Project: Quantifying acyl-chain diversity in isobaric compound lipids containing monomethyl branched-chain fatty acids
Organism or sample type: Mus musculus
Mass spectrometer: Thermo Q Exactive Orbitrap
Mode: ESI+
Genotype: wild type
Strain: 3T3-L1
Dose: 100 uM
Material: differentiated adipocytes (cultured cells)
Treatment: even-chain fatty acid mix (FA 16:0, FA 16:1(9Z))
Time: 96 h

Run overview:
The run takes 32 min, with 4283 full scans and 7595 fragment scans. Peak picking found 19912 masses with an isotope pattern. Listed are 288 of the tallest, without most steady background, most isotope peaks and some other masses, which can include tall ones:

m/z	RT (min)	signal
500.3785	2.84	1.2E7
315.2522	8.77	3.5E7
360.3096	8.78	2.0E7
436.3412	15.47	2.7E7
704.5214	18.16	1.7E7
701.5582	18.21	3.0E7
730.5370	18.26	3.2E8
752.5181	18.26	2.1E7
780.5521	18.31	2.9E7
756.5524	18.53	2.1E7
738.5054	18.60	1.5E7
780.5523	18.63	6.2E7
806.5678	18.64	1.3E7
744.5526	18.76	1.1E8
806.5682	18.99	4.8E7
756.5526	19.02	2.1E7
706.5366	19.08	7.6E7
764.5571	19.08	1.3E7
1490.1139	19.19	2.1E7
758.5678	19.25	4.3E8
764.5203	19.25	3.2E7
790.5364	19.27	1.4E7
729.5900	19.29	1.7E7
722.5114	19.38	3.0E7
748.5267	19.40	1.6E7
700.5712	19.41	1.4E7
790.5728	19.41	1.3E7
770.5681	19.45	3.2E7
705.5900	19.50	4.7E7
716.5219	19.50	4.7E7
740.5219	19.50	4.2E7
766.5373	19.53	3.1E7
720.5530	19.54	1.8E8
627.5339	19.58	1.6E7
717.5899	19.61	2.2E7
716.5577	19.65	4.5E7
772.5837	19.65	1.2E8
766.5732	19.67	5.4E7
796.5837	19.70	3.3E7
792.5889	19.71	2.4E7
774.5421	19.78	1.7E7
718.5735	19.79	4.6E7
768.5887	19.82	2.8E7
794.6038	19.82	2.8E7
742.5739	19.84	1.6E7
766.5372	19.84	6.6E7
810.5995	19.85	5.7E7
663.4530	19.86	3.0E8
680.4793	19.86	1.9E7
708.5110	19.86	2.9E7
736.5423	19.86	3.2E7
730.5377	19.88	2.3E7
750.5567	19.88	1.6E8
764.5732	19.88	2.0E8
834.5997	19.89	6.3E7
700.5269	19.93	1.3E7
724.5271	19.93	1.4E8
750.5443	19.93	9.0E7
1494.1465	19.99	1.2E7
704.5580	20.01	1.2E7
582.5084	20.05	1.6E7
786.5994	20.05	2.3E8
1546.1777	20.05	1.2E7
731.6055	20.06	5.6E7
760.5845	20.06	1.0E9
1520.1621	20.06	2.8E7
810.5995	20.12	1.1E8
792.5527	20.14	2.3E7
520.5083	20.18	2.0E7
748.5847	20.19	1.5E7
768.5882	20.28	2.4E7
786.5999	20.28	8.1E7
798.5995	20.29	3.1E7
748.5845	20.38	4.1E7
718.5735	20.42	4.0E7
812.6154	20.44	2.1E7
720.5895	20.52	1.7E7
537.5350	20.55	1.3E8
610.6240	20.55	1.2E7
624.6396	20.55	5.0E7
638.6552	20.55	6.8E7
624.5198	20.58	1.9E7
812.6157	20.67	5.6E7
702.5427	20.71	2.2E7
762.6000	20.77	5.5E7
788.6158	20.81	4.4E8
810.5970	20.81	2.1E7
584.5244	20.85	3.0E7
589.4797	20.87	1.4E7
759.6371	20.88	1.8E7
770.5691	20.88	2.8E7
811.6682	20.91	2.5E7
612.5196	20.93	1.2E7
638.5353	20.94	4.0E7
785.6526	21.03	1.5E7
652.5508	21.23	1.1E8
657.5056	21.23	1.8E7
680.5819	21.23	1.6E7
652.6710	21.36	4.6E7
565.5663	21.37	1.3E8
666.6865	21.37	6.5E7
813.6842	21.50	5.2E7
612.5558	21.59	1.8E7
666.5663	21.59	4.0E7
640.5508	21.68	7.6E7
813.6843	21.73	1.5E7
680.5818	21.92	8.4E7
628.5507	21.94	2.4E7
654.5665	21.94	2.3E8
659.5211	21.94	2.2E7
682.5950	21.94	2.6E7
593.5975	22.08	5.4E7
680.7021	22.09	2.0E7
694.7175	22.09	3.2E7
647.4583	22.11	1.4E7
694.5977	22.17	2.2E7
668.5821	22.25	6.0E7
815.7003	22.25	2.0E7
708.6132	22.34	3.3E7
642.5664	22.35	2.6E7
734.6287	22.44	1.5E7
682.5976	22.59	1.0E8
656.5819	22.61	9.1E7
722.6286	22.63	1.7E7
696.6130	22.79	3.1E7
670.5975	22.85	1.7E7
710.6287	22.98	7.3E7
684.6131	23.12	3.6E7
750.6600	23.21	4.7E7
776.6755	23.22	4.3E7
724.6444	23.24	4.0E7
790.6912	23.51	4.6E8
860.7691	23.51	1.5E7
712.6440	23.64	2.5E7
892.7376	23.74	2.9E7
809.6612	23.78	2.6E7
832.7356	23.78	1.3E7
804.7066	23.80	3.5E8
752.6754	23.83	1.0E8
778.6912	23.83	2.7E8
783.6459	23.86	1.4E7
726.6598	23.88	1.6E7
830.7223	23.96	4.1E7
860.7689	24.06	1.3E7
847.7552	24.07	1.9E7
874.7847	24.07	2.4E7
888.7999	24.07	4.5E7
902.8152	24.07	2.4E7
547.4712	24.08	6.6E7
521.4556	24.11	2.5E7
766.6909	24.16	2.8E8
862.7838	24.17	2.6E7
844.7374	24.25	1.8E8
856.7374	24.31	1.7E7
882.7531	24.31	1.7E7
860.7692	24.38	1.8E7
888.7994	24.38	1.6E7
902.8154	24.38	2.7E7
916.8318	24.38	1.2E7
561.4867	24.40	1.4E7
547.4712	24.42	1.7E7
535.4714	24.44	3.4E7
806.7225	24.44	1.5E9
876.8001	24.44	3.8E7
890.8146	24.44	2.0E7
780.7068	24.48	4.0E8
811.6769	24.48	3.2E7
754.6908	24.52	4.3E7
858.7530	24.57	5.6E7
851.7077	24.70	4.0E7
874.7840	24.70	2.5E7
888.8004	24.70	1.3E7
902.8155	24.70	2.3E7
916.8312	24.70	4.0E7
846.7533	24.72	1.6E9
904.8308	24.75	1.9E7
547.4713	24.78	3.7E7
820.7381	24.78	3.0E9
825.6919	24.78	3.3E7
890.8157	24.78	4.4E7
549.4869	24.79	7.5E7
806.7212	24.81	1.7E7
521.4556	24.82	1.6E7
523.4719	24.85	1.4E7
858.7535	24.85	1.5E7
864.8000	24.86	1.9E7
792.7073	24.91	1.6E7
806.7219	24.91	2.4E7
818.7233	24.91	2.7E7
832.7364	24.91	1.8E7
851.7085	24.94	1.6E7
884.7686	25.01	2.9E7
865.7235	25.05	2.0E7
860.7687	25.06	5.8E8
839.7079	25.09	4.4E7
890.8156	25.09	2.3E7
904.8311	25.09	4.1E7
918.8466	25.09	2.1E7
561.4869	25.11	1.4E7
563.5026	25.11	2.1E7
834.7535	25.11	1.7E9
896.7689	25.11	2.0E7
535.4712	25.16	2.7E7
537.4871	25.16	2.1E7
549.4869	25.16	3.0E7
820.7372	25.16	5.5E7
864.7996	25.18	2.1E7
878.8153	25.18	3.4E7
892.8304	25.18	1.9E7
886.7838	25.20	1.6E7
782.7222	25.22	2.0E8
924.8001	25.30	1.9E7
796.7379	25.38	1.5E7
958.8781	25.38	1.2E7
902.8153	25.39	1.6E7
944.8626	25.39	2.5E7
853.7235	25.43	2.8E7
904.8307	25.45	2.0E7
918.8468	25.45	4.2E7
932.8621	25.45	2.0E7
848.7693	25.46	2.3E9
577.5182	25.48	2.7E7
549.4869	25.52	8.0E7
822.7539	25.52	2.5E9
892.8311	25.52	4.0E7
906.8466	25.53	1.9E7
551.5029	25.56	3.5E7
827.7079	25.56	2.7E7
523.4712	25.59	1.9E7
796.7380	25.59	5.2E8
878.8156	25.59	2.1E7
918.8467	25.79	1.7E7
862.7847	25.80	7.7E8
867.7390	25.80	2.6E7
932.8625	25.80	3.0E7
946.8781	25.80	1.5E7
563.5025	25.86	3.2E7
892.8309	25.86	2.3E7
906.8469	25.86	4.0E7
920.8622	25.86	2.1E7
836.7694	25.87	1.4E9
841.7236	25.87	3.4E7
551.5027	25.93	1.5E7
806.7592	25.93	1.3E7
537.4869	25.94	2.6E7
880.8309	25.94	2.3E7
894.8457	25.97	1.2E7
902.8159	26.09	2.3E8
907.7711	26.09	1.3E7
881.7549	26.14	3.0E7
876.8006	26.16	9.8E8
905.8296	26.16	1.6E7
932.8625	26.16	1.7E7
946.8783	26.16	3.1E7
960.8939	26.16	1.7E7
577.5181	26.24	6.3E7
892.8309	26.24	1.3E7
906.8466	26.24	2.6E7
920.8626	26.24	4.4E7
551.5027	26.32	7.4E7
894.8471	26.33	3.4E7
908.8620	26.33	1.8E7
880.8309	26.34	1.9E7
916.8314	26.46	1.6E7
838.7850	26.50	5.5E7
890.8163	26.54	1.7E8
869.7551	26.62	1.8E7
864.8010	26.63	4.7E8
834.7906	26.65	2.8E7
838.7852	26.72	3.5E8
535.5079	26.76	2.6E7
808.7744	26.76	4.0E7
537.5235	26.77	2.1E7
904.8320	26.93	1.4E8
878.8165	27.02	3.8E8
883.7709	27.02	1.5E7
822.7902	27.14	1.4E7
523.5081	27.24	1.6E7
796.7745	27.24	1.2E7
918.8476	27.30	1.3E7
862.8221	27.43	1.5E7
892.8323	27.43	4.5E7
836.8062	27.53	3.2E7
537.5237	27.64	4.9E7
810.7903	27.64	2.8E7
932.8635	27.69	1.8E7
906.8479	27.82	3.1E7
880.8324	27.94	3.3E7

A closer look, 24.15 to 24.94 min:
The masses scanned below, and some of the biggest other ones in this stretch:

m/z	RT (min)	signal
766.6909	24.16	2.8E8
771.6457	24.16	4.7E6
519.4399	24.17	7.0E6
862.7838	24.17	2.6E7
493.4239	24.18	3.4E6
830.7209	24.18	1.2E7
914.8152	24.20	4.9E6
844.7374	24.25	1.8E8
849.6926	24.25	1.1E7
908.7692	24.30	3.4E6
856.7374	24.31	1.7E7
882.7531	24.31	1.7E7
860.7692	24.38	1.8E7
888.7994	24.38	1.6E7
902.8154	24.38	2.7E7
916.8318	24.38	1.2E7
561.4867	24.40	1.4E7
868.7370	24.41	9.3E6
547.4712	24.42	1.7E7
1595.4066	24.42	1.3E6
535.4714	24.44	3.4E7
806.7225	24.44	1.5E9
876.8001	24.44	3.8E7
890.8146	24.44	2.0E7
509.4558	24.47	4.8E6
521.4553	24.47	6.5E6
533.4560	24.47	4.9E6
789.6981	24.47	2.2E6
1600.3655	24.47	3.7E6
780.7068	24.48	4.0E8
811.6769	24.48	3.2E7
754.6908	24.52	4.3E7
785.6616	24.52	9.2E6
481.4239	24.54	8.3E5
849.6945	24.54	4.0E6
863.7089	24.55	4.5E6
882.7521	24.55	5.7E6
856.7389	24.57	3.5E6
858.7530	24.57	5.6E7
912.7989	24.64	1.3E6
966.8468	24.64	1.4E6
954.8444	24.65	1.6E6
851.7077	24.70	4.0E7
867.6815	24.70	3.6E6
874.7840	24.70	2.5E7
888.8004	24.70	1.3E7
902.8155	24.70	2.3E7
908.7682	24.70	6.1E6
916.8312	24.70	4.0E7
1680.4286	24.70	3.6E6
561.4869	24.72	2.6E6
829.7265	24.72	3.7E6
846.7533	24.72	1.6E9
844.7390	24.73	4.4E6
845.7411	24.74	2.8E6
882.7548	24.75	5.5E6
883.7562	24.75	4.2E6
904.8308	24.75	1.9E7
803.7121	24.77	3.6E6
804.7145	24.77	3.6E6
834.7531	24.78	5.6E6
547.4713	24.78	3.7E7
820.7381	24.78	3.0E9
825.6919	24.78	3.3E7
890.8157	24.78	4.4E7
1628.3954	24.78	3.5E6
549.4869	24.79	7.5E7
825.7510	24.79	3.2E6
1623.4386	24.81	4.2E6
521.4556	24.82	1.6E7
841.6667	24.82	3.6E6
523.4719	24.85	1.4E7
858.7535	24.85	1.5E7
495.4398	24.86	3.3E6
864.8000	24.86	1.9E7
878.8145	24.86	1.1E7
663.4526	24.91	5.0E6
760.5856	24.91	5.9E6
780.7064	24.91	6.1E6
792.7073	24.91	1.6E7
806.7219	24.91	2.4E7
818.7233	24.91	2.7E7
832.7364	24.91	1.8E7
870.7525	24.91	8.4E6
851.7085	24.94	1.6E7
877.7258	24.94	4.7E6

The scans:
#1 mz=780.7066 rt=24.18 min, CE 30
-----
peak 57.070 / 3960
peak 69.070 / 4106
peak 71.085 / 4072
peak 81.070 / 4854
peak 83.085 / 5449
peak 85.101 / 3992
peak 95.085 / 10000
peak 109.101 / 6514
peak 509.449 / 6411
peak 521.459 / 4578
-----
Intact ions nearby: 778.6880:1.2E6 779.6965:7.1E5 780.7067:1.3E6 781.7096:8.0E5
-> Composition C48H94NO6+; not identified further. Estimated probability 1.00. Class: Glycerolipids.
Peak formulas, by exact mass: 109.101 C8H13+ | 95.085 C7H11+ | 85.101 C6H13+ | 83.085 C6H11+ | 81.070 C6H9+ | 71.085 C5H11+ | 69.070 C5H9+ | 57.070 C4H9+

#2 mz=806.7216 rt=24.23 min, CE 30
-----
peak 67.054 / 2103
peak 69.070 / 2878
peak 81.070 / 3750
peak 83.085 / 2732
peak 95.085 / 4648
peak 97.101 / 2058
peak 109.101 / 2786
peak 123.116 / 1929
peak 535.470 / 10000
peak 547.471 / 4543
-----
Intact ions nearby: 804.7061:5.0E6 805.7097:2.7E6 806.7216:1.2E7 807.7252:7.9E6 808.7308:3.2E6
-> [M+NH4]+ of TG 47:2, C50H92O6 (rule-based lipid annotation). Only the total of carbons and double bonds is known.
Peak formulas, by exact mass: 547.471 C35H63O4+ | 535.470 C34H63O4+ | 123.116 C9H15+ | 109.101 C8H13+ | 97.101 C7H13+ | 95.085 C7H11+ | 83.085 C6H11+ | 81.070 C6H9+ | 69.070 C5H9+ | 67.054 C5H7+

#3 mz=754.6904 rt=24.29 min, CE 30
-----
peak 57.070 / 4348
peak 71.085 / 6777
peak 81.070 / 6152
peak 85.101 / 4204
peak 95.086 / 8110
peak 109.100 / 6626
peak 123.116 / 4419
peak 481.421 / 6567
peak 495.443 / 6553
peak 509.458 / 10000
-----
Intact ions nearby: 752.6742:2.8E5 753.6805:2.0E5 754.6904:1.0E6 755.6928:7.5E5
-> triacylglycerol; TG 43:0; C46H88O6; [M+NH4]+. Sum composition; the individual chains are not resolved.
Peak formulas, by exact mass: 123.116 C9H15+ | 109.100 C8H13+ | 95.086 C7H11+ | 85.101 C6H13+ | 81.070 C6H9+ | 71.085 C5H11+ | 57.070 C4H9+

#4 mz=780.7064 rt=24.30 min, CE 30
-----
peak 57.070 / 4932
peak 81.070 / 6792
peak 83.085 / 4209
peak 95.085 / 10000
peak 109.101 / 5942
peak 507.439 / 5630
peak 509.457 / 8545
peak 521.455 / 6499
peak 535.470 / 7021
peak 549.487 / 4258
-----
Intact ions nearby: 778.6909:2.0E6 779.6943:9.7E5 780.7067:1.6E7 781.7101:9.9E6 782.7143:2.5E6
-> Level 3: TG 45:1 | C48H90O6 | [M+NH4]+. Only the total of carbons and double bonds is known.
Peak formulas, by exact mass: 549.487 C35H65O4+ | 535.470 C34H63O4+ | 521.455 C33H61O4+ | 507.439 C32H59O4+ | 109.101 C8H13+ | 95.085 C7H11+ | 83.085 C6H11+ | 81.070 C6H9+ | 57.070 C4H9+

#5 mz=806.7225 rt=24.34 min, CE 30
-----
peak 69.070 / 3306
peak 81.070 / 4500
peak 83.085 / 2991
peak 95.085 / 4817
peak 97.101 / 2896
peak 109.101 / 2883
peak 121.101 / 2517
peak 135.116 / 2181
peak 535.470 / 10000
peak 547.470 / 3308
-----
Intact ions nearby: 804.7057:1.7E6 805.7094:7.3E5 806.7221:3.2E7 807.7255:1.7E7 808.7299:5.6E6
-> [M+NH4]+ of TG 47:2, C50H92O6 (rule-based lipid annotation). Sum composition; the individual chains are not resolved.
Peak formulas, by exact mass: 547.470 C35H63O4+ | 535.470 C34H63O4+ | 135.116 C10H15+ | 121.101 C9H13+ | 109.101 C8H13+ | 97.101 C7H13+ | 95.085 C7H11+ | 83.085 C6H11+ | 81.070 C6H9+ | 69.070 C5H9+

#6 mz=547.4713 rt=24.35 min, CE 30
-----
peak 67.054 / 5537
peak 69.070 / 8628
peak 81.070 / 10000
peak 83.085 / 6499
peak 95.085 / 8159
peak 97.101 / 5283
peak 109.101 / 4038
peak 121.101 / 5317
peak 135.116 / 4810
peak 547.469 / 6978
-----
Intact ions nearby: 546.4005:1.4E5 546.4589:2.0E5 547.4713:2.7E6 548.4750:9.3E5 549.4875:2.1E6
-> Appears at about the same time as scan 2, whose fragments include this mass, so it may be a piece formed before the scan. From this scan alone: Composition C35H63O4+; not identified further. Estimated probability 0.99. Class: Glycerolipids.
Peak formulas, by exact mass: 547.469 C35H63O4+ (precursor) | 135.116 C10H15+ | 121.101 C9H13+ | 109.101 C8H13+ | 97.101 C7H13+ | 95.085 C7H11+ | 83.085 C6H11+ | 81.070 C6H9+ | 69.070 C5H9+ | 67.054 C5H7+

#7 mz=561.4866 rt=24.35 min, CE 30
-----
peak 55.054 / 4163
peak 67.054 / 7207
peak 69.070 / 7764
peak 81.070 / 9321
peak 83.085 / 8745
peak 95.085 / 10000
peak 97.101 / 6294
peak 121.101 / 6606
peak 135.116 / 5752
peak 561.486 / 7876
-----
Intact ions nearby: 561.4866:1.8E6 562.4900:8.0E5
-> Composition C36H65O4+; not identified further. Estimated probability 1.00.
Peak formulas, by exact mass: 561.486 C36H65O4+ (precursor) | 135.116 C10H15+ | 121.101 C9H13+ | 97.101 C7H13+ | 95.085 C7H11+ | 83.085 C6H11+ | 81.070 C6H9+ | 69.070 C5H9+ | 67.054 C5H7+ | 55.054 C4H7+

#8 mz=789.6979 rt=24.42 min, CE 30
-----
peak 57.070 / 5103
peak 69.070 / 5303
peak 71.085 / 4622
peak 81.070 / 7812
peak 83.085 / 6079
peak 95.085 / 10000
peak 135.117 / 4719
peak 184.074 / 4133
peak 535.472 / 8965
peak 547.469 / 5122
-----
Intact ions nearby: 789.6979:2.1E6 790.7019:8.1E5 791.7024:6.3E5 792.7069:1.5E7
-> Comes out with scan 2, and together they fit one molecule, C50H92O6, as [M+NH4]+ there and [M+H]+ here. Going by this scan only: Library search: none. No formula scored well. Fragments with one fitting formula: 135.117 C10H15+, 95.085 C7H11+, 83.085 C6H11+, 81.070 C6H9+, 71.085 C5H11+, 69.070 C5H9+, 57.070 C4H9+.

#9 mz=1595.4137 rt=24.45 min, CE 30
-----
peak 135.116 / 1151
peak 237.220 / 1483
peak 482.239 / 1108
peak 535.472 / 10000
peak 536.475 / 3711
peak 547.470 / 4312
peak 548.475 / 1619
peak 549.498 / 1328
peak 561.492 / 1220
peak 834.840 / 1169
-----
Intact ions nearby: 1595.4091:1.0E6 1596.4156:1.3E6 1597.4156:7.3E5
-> This mass peaks at the same time as that of scan 2, and together they fit one molecule, C50H92O6, as [M+NH4]+ there and [2M+NH4]+ here. So this ion is probably C100H188NO12+.

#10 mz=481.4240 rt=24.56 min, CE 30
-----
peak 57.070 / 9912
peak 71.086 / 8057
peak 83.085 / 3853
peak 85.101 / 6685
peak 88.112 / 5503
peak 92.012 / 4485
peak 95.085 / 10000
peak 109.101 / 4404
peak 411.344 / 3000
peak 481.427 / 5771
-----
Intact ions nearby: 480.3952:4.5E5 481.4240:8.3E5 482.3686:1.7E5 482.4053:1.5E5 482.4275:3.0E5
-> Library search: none. No formula scored well. Fragments with one fitting formula: 109.101 C8H13+, 95.085 C7H11+, 88.112 C5H14N+, 85.101 C6H13+, 83.085 C6H11+, 71.086 C5H11+, 57.070 C4H9+.

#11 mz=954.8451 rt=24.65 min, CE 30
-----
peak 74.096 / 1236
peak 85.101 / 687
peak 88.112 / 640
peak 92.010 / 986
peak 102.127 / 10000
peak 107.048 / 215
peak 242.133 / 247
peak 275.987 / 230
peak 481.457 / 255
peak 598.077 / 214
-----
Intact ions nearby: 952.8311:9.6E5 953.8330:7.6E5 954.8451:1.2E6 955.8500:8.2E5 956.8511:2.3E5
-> Tentative composition C61H112NO6+. Estimated probability 0.77.
Peak formulas, by exact mass: 85.101 C6H13+

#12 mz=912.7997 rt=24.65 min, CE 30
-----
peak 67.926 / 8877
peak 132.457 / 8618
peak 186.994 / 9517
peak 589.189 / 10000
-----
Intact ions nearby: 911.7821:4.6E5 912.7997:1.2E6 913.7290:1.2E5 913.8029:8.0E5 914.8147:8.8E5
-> Tentative composition C58H106NO6+. Much of the strong signal is not assigned to this ion.

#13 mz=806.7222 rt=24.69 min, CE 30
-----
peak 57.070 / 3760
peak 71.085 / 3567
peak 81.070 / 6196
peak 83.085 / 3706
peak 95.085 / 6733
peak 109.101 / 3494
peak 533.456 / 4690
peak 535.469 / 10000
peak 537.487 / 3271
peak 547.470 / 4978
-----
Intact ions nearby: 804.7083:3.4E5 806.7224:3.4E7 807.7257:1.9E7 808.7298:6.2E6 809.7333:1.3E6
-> triacylglycerol; TG 47:2; C50H92O6; [M+NH4]+.
Peak formulas, by exact mass: 547.470 C35H63O4+ | 537.487 C34H65O4+ | 535.469 C34H63O4+ | 533.456 C34H61O4+ | 109.101 C8H13+ | 95.085 C7H11+ | 83.085 C6H11+ | 81.070 C6H9+ | 71.085 C5H11+ | 57.070 C4H9+

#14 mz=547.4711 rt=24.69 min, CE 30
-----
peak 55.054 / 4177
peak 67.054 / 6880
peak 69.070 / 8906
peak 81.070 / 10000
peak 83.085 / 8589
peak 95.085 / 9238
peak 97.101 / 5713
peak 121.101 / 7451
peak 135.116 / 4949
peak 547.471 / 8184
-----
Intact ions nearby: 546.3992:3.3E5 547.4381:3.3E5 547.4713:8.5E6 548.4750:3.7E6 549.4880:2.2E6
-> Composition C35H63O4+; not identified further. Estimated probability 0.99. Class: Glycerolipids.
Peak formulas, by exact mass: 547.471 C35H63O4+ (precursor) | 135.116 C10H15+ | 121.101 C9H13+ | 97.101 C7H13+ | 95.085 C7H11+ | 83.085 C6H11+ | 81.070 C6H9+ | 69.070 C5H9+ | 67.054 C5H7+ | 55.054 C4H7+

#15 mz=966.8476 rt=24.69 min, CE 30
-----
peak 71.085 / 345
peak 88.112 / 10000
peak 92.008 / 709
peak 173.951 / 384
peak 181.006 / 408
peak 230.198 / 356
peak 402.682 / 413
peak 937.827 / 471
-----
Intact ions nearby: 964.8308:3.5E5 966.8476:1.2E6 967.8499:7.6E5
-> Tentative composition C62H112NO6+. Estimated probability 0.75.

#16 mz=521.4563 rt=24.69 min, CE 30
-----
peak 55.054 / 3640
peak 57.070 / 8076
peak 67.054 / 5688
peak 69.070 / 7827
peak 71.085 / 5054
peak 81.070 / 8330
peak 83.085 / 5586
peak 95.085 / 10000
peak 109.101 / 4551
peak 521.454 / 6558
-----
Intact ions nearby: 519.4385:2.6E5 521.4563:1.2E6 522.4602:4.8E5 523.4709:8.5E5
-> Composition C33H61O4+; not identified further. Estimated probability 0.99. Class: Glycerolipids.
Peak formulas, by exact mass: 521.454 C33H61O4+ (precursor) | 109.101 C8H13+ | 95.085 C7H11+ | 83.085 C6H11+ | 81.070 C6H9+ | 71.085 C5H11+ | 69.070 C5H9+ | 67.054 C5H7+ | 57.070 C4H9+ | 55.054 C4H7+

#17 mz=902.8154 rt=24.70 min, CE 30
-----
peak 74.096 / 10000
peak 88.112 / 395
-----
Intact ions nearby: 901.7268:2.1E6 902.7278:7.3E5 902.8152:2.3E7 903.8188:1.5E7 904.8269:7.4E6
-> Composition C57H108NO6+; not identified further. Estimated probability 0.98. Class: Glycerolipids.

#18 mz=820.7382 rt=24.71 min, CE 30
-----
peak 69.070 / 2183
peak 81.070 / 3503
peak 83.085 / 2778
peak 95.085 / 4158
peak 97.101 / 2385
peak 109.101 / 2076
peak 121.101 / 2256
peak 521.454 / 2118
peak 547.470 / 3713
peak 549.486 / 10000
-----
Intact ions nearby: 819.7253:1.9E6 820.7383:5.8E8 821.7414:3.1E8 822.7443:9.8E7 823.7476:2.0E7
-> Level 3: TG 48:2 | C51H94O6 | [M+NH4]+.
Peak formulas, by exact mass: 549.486 C35H65O4+ | 547.470 C35H63O4+ | 521.454 C33H61O4+ | 121.101 C9H13+ | 109.101 C8H13+ | 97.101 C7H13+ | 95.085 C7H11+ | 83.085 C6H11+ | 81.070 C6H9+ | 69.070 C5H9+

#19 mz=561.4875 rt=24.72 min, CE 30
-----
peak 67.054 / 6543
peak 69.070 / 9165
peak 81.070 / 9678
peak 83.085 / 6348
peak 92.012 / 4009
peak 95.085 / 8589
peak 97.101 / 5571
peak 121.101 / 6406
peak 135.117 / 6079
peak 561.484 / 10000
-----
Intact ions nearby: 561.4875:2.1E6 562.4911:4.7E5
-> Composition C36H65O4+; not identified further. Estimated probability 1.00.
Peak formulas, by exact mass: 561.484 C36H65O4+ (precursor) | 135.117 C10H15+ | 121.101 C9H13+ | 97.101 C7H13+ | 95.085 C7H11+ | 83.085 C6H11+ | 81.070 C6H9+ | 69.070 C5H9+ | 67.054 C5H7+
Possible structures for C36H66O5 [M+H-H2O]+ (probability): 0.04 CCCCCCC(O)CC=CCCCCCCCC(=O)OC(=O)CCCCCCCC=CCC(O)CCCCCC | 0.04 CCCCCC=CCC(CCCCCCCCC(=O)O)OC(CC=CCCCCC)CCCCCCCCC(=O)O | 0.04 CCCCCCC(CC=CCCCCCCCC(=O)O)OC(CC=CCCCCCCCC(=O)O)CCCCCC | 0.03 CCCCCCC(O)CC=CCCCCCCCC(=O)OC(CC=CCCCCCCCC(=O)O)CCCCCC | 0.85 something else

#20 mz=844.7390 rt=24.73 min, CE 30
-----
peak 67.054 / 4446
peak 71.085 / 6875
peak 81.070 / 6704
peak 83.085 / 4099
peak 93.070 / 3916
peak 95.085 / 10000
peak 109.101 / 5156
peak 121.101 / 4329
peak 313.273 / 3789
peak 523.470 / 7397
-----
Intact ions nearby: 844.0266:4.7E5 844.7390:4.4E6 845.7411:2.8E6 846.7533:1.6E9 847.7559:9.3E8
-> C53H98NO6+; most likely C53H94O6 as [M+NH4]+. No structure assigned. Estimated probability 0.97. Class: Glycerolipids.
Peak formulas, by exact mass: 523.470 C33H63O4+ | 313.273 C19H37O3+ | 121.101 C9H13+ | 109.101 C8H13+ | 95.085 C7H11+ | 93.070 C7H9+ | 83.085 C6H11+ | 81.070 C6H9+ | 71.085 C5H11+ | 67.054 C5H7+

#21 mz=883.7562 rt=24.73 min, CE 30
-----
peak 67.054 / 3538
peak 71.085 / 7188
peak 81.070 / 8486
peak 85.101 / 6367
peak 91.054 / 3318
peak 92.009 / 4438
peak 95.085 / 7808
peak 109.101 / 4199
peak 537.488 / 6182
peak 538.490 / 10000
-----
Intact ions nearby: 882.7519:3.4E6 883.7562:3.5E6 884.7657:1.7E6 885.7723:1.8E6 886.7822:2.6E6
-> Composition C56H100NO6+; not identified further. Estimated probability 0.96. Class: Glycerolipids. The selected precursor is its M+1 isotope peak.

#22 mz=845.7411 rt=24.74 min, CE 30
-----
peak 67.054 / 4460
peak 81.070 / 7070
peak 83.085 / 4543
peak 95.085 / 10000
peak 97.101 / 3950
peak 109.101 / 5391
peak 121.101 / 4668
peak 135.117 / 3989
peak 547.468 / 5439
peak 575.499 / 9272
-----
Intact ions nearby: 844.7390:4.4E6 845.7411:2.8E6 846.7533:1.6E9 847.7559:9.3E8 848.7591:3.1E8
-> Tentative composition C53H98NO6+.

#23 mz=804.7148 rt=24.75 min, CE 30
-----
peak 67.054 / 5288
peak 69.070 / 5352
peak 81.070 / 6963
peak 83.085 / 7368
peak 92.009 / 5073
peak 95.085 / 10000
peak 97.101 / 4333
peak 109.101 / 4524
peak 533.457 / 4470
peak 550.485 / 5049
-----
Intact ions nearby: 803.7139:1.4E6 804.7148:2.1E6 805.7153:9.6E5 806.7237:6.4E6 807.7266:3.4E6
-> Tentative composition C51H95O6+.

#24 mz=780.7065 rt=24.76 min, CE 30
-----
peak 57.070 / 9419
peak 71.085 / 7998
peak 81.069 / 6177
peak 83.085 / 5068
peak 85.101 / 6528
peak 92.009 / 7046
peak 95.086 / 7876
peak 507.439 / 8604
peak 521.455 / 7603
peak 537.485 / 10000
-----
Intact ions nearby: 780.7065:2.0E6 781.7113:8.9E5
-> Composition C48H94NO6+; not identified further. Estimated probability 1.00. Class: Glycerolipids.
Peak formulas, by exact mass: 537.485 C34H65O4+ | 521.455 C33H61O4+ | 507.439 C32H59O4+ | 95.086 C7H11+ | 85.101 C6H13+ | 83.085 C6H11+ | 81.069 C6H9+ | 71.085 C5H11+ | 57.070 C4H9+

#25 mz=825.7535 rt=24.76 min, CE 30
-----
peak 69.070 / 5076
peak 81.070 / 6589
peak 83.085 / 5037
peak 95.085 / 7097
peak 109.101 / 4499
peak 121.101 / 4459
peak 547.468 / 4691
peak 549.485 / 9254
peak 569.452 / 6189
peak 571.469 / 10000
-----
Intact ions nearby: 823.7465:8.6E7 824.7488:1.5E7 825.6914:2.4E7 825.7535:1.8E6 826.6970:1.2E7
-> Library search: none. No formula scored well. Fragments with one fitting formula: 121.101 C9H13+, 109.101 C8H13+, 95.085 C7H11+, 83.085 C6H11+, 81.070 C6H9+, 69.070 C5H9+. The spectrum may be mixed.

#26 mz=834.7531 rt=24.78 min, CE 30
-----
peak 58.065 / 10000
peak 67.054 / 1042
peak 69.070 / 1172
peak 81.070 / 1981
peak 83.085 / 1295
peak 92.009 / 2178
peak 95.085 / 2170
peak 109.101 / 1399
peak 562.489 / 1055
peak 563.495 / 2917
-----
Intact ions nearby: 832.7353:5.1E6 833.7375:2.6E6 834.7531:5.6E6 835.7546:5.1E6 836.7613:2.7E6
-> Composition C52H100NO6+; not identified further. Estimated probability 0.98. Class: Glycerolipids.
Peak formulas, by exact mass: 109.101 C8H13+ | 95.085 C7H11+ | 83.085 C6H11+ | 81.070 C6H9+ | 69.070 C5H9+ | 67.054 C5H7+

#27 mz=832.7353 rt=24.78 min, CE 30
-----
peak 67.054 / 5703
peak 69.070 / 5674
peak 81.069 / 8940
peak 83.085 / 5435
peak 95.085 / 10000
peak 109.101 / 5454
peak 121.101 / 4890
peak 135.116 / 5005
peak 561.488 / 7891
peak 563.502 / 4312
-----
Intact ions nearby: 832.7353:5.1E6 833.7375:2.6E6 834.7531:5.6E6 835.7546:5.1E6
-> triacylglycerol; TG 49:3; C52H94O6; [M+NH4]+. Only the total of carbons and double bonds is known.
Peak formulas, by exact mass: 563.502 C36H67O4+ | 561.488 C36H65O4+ | 135.116 C10H15+ | 121.101 C9H13+ | 109.101 C8H13+ | 95.085 C7H11+ | 83.085 C6H11+ | 81.069 C6H9+ | 69.070 C5H9+ | 67.054 C5H7+

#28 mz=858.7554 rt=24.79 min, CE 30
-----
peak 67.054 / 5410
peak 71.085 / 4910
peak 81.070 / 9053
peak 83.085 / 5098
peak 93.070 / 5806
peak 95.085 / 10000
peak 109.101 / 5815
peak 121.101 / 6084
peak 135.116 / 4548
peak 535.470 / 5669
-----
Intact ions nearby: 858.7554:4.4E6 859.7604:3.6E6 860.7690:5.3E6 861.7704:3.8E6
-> triacylglycerol; TG 51:4; C54H96O6; [M+NH4]+.
Peak formulas, by exact mass: 535.470 C34H63O4+ | 135.116 C10H15+ | 121.101 C9H13+ | 109.101 C8H13+ | 95.085 C7H11+ | 93.070 C7H9+ | 83.085 C6H11+ | 81.070 C6H9+ | 71.085 C5H11+ | 67.054 C5H7+

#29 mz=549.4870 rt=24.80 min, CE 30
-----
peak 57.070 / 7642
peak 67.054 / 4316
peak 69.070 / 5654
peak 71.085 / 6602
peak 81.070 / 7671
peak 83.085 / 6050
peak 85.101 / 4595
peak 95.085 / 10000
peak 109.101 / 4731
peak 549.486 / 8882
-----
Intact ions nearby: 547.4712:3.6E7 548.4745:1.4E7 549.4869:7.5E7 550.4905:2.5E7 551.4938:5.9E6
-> Comes out with scan 18, which has this ion among its fragments, so it may be a piece broken off in the ion source. Going by this scan only: Composition C35H65O4+; not identified further. Estimated probability 1.00. Class: Glycerolipids.
Peak formulas, by exact mass: 549.486 C35H65O4+ (precursor) | 109.101 C8H13+ | 95.085 C7H11+ | 85.101 C6H13+ | 83.085 C6H11+ | 81.070 C6H9+ | 71.085 C5H11+ | 69.070 C5H9+ | 67.054 C5H7+ | 57.070 C4H9+

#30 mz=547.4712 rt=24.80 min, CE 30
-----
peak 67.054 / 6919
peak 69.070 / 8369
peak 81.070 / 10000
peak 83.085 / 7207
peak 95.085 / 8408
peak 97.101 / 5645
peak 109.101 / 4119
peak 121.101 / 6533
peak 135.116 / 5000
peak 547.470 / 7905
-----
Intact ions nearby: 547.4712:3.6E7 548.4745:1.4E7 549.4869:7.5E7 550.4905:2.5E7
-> Comes out with scan 18, which has this ion among its fragments, so it may be a piece broken off in the ion source. From this scan alone: Composition C35H63O4+; not identified further. Estimated probability 0.99. Class: Glycerolipids.
Peak formulas, by exact mass: 547.470 C35H63O4+ (precursor) | 135.116 C10H15+ | 121.101 C9H13+ | 109.101 C8H13+ | 97.101 C7H13+ | 95.085 C7H11+ | 83.085 C6H11+ | 81.070 C6H9+ | 69.070 C5H9+ | 67.054 C5H7+

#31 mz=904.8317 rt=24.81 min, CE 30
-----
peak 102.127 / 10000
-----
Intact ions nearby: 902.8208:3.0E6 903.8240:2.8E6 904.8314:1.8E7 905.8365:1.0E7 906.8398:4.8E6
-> Tentative composition C57H110NO6+. Estimated probability 0.86.

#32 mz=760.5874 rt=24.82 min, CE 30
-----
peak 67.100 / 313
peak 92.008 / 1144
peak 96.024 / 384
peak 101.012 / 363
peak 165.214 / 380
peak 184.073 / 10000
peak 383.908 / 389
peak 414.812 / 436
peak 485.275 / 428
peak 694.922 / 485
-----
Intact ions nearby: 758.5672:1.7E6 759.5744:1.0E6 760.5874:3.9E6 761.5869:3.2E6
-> Lipid: PC 34:1 (C42H82NO8P, [M+H]+).
Peak formulas, by exact mass: 184.073 C5H15NO4P+

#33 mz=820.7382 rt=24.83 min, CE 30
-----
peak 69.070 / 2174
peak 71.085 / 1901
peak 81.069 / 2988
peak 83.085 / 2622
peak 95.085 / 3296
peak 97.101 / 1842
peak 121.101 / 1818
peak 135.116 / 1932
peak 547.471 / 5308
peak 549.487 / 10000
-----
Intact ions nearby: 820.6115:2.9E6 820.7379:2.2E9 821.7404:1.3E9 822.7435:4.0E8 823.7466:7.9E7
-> Lipid: TG 48:2 (C51H94O6, [M+NH4]+). Sum composition; the individual chains are not resolved.
Peak formulas, by exact mass: 549.487 C35H65O4+ | 547.471 C35H63O4+ | 135.116 C10H15+ | 121.101 C9H13+ | 97.101 C7H13+ | 95.085 C7H11+ | 83.085 C6H11+ | 81.069 C6H9+ | 71.085 C5H11+ | 69.070 C5H9+

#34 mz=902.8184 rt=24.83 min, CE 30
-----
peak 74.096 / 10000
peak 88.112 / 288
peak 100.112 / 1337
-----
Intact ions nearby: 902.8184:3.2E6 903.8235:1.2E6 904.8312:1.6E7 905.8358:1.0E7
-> Composition C57H108NO6+; not identified further. Estimated probability 0.98. Class: Glycerolipids.

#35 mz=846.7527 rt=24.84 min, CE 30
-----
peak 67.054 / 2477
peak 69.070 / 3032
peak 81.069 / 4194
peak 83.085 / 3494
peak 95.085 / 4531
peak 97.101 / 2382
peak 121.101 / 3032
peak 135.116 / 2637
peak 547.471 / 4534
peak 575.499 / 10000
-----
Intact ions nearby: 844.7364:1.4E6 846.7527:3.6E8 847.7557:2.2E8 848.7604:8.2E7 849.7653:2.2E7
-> [M+NH4]+ of TG 50:3, C53H96O6 (rule-based lipid annotation). Only the total of carbons and double bonds is known.
Peak formulas, by exact mass: 547.471 C35H63O4+ | 135.116 C10H15+ | 121.101 C9H13+ | 97.101 C7H13+ | 95.085 C7H11+ | 83.085 C6H11+ | 81.069 C6H9+ | 69.070 C5H9+ | 67.054 C5H7+

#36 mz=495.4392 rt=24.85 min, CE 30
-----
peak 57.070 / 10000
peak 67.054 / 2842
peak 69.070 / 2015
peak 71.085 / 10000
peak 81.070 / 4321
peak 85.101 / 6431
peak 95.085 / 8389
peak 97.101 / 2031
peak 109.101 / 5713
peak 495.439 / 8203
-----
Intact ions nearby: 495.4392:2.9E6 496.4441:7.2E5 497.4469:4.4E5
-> Tentative composition C31H59O4+.
Peak formulas, by exact mass: 495.439 C31H59O4+ (precursor) | 109.101 C8H13+ | 97.101 C7H13+ | 95.085 C7H11+ | 85.101 C6H13+ | 81.070 C6H9+ | 71.085 C5H11+ | 69.070 C5H9+ | 67.054 C5H7+ | 57.070 C4H9+

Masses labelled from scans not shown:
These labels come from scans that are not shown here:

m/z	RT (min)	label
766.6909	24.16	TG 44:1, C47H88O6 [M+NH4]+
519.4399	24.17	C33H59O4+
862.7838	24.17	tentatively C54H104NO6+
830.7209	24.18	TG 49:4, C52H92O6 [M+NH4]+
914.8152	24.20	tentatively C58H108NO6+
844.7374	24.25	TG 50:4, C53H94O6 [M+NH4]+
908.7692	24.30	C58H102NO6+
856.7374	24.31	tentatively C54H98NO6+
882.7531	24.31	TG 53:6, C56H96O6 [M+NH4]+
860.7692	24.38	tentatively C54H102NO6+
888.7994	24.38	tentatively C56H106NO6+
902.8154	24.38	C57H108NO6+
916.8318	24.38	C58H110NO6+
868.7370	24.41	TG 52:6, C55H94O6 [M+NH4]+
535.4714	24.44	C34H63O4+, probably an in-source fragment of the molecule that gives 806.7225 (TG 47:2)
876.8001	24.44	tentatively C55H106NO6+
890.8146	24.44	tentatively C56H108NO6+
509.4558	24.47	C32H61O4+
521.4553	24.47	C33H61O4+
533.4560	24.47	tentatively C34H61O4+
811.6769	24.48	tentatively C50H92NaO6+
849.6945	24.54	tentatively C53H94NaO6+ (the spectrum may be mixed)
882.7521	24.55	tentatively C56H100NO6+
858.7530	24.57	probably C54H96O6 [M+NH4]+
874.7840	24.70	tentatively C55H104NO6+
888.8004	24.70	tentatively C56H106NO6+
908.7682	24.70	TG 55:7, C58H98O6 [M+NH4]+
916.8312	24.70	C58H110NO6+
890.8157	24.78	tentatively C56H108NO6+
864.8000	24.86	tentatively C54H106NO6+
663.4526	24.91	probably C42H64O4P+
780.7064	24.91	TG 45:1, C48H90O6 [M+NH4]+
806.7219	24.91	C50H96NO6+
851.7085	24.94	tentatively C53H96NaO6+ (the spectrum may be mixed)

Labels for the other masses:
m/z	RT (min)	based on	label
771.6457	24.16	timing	probably [M+Na]+ of the molecule that gives 766.6909 (TG 44:1)
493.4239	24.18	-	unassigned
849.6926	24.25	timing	probably [M+Na]+ of the molecule that gives 844.7374 (TG 50:4)
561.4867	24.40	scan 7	C36H65O4+
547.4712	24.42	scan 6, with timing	C35H63O4+, probably an in-source fragment of the molecule that gives 806.7225 (TG 47:2)
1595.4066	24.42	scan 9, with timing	probably [2M+NH4]+ of the molecule that gives 806.7225 (TG 47:2)
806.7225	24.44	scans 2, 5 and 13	TG 47:2, C50H92O6 [M+NH4]+
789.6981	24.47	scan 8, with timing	probably [M+H]+ of the molecule that gives 806.7225 (TG 47:2)
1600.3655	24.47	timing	probably [2M+Na]+ of the molecule that gives 806.7225 (TG 47:2)
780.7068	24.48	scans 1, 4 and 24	TG 45:1, C48H90O6 [M+NH4]+
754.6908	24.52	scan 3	TG 43:0, C46H88O6 [M+NH4]+
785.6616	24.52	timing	probably [M+Na]+ of the molecule that gives 780.7068 (TG 45:1)
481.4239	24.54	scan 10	unassigned
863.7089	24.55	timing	probably [M+Na]+ of the molecule that gives 858.7530 (C54H96O6)
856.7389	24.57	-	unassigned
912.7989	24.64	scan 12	tentatively C58H106NO6+ (the spectrum may be mixed)
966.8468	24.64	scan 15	tentatively C62H112NO6+
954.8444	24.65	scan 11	tentatively C61H112NO6+
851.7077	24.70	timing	probably [M+Na]+ of the molecule that gives 846.7533 (TG 50:3)
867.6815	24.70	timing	probably [M+K]+ of the molecule that gives 846.7533 (TG 50:3)
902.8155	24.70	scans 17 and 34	C57H108NO6+
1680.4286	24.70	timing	probably [2M+Na]+ of the molecule that gives 846.7533 (TG 50:3)
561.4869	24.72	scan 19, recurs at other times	C36H65O4+ (perhaps background, or a peak's tail)
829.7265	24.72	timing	probably [M+H]+ of the molecule that gives 846.7533 (TG 50:3)
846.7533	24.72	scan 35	TG 50:3, C53H96O6 [M+NH4]+
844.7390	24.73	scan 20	probably C53H94O6 [M+NH4]+
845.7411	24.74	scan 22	perhaps an isotope peak of C53H98NO6+
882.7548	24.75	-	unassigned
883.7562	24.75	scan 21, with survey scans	probably an isotope peak of 882.7548
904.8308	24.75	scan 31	tentatively C57H110NO6+
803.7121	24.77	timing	probably [M+H]+ of the molecule that gives 820.7381 (TG 48:2)
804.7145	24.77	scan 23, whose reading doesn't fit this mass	unassigned
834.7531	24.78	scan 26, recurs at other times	C52H100NO6+ (perhaps background, or a peak's tail)
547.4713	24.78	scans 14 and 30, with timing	C35H63O4+, probably an in-source fragment of the molecule that gives 820.7381 (TG 48:2)
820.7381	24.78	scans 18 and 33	TG 48:2, C51H94O6 [M+NH4]+
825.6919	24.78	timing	probably [M+Na]+ of the molecule that gives 820.7381 (TG 48:2)
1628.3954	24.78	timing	probably [2M+Na]+ of the molecule that gives 820.7381 (TG 48:2)
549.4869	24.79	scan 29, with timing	C35H65O4+, probably an in-source fragment of the molecule that gives 820.7381 (TG 48:2)
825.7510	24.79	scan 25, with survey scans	probably an isotope peak of 820.7381
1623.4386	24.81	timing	probably [2M+NH4]+ of the molecule that gives 820.7381 (TG 48:2)
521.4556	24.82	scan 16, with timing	C33H61O4+, probably an in-source fragment of the molecule that gives 820.7381 (TG 48:2)
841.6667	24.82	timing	probably [M+K]+ of the molecule that gives 820.7381 (TG 48:2)
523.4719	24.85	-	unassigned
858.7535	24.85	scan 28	TG 51:4, C54H96O6 [M+NH4]+
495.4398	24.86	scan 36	tentatively C31H59O4+
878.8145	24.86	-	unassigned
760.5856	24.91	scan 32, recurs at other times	PC 34:1, C42H82NO8P [M+H]+ (perhaps background, or a peak's tail)
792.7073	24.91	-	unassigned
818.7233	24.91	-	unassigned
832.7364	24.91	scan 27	TG 49:3, C52H94O6 [M+NH4]+
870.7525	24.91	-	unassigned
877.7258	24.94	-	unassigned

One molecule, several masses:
- At 24.16 min, 2 masses probably come from one molecule, TG 44:1 (C47H88O6): 766.6909 [M+NH4]+ and 771.6457 [M+Na]+.
- At 24.25 min, 2 masses probably come from one molecule, TG 50:4 (C53H94O6): 844.7374 [M+NH4]+ and 849.6926 [M+Na]+.
- At 24.44 min, 6 masses probably come from one molecule, TG 47:2 (C50H92O6): 806.7225 [M+NH4]+, 789.6981 [M+H]+, 1600.3655 [2M+Na]+, 1595.4066 [2M+NH4]+, 535.4714 fragment and 547.4712 fragment.
- At 24.48 min, 2 masses probably come from one molecule, TG 45:1 (C48H90O6): 780.7068 [M+NH4]+ and 785.6616 [M+Na]+.
- At 24.57 min, 2 masses probably come from one molecule, C54H96O6: 858.7530 [M+NH4]+ and 863.7089 [M+Na]+.
- At 24.72 min, 5 masses probably come from one molecule, TG 50:3 (C53H96O6): 846.7533 [M+NH4]+, 829.7265 [M+H]+, 851.7077 [M+Na]+, 867.6815 [M+K]+ and 1680.4286 [2M+Na]+.
- At 24.78 min, 9 masses probably come from one molecule, TG 48:2 (C51H94O6): 820.7381 [M+NH4]+, 803.7121 [M+H]+, 825.6919 [M+Na]+, 841.6667 [M+K]+, 1628.3954 [2M+Na]+, 1623.4386 [2M+NH4]+, 521.4556 fragment, 547.4713 fragment and 549.4869 fragment.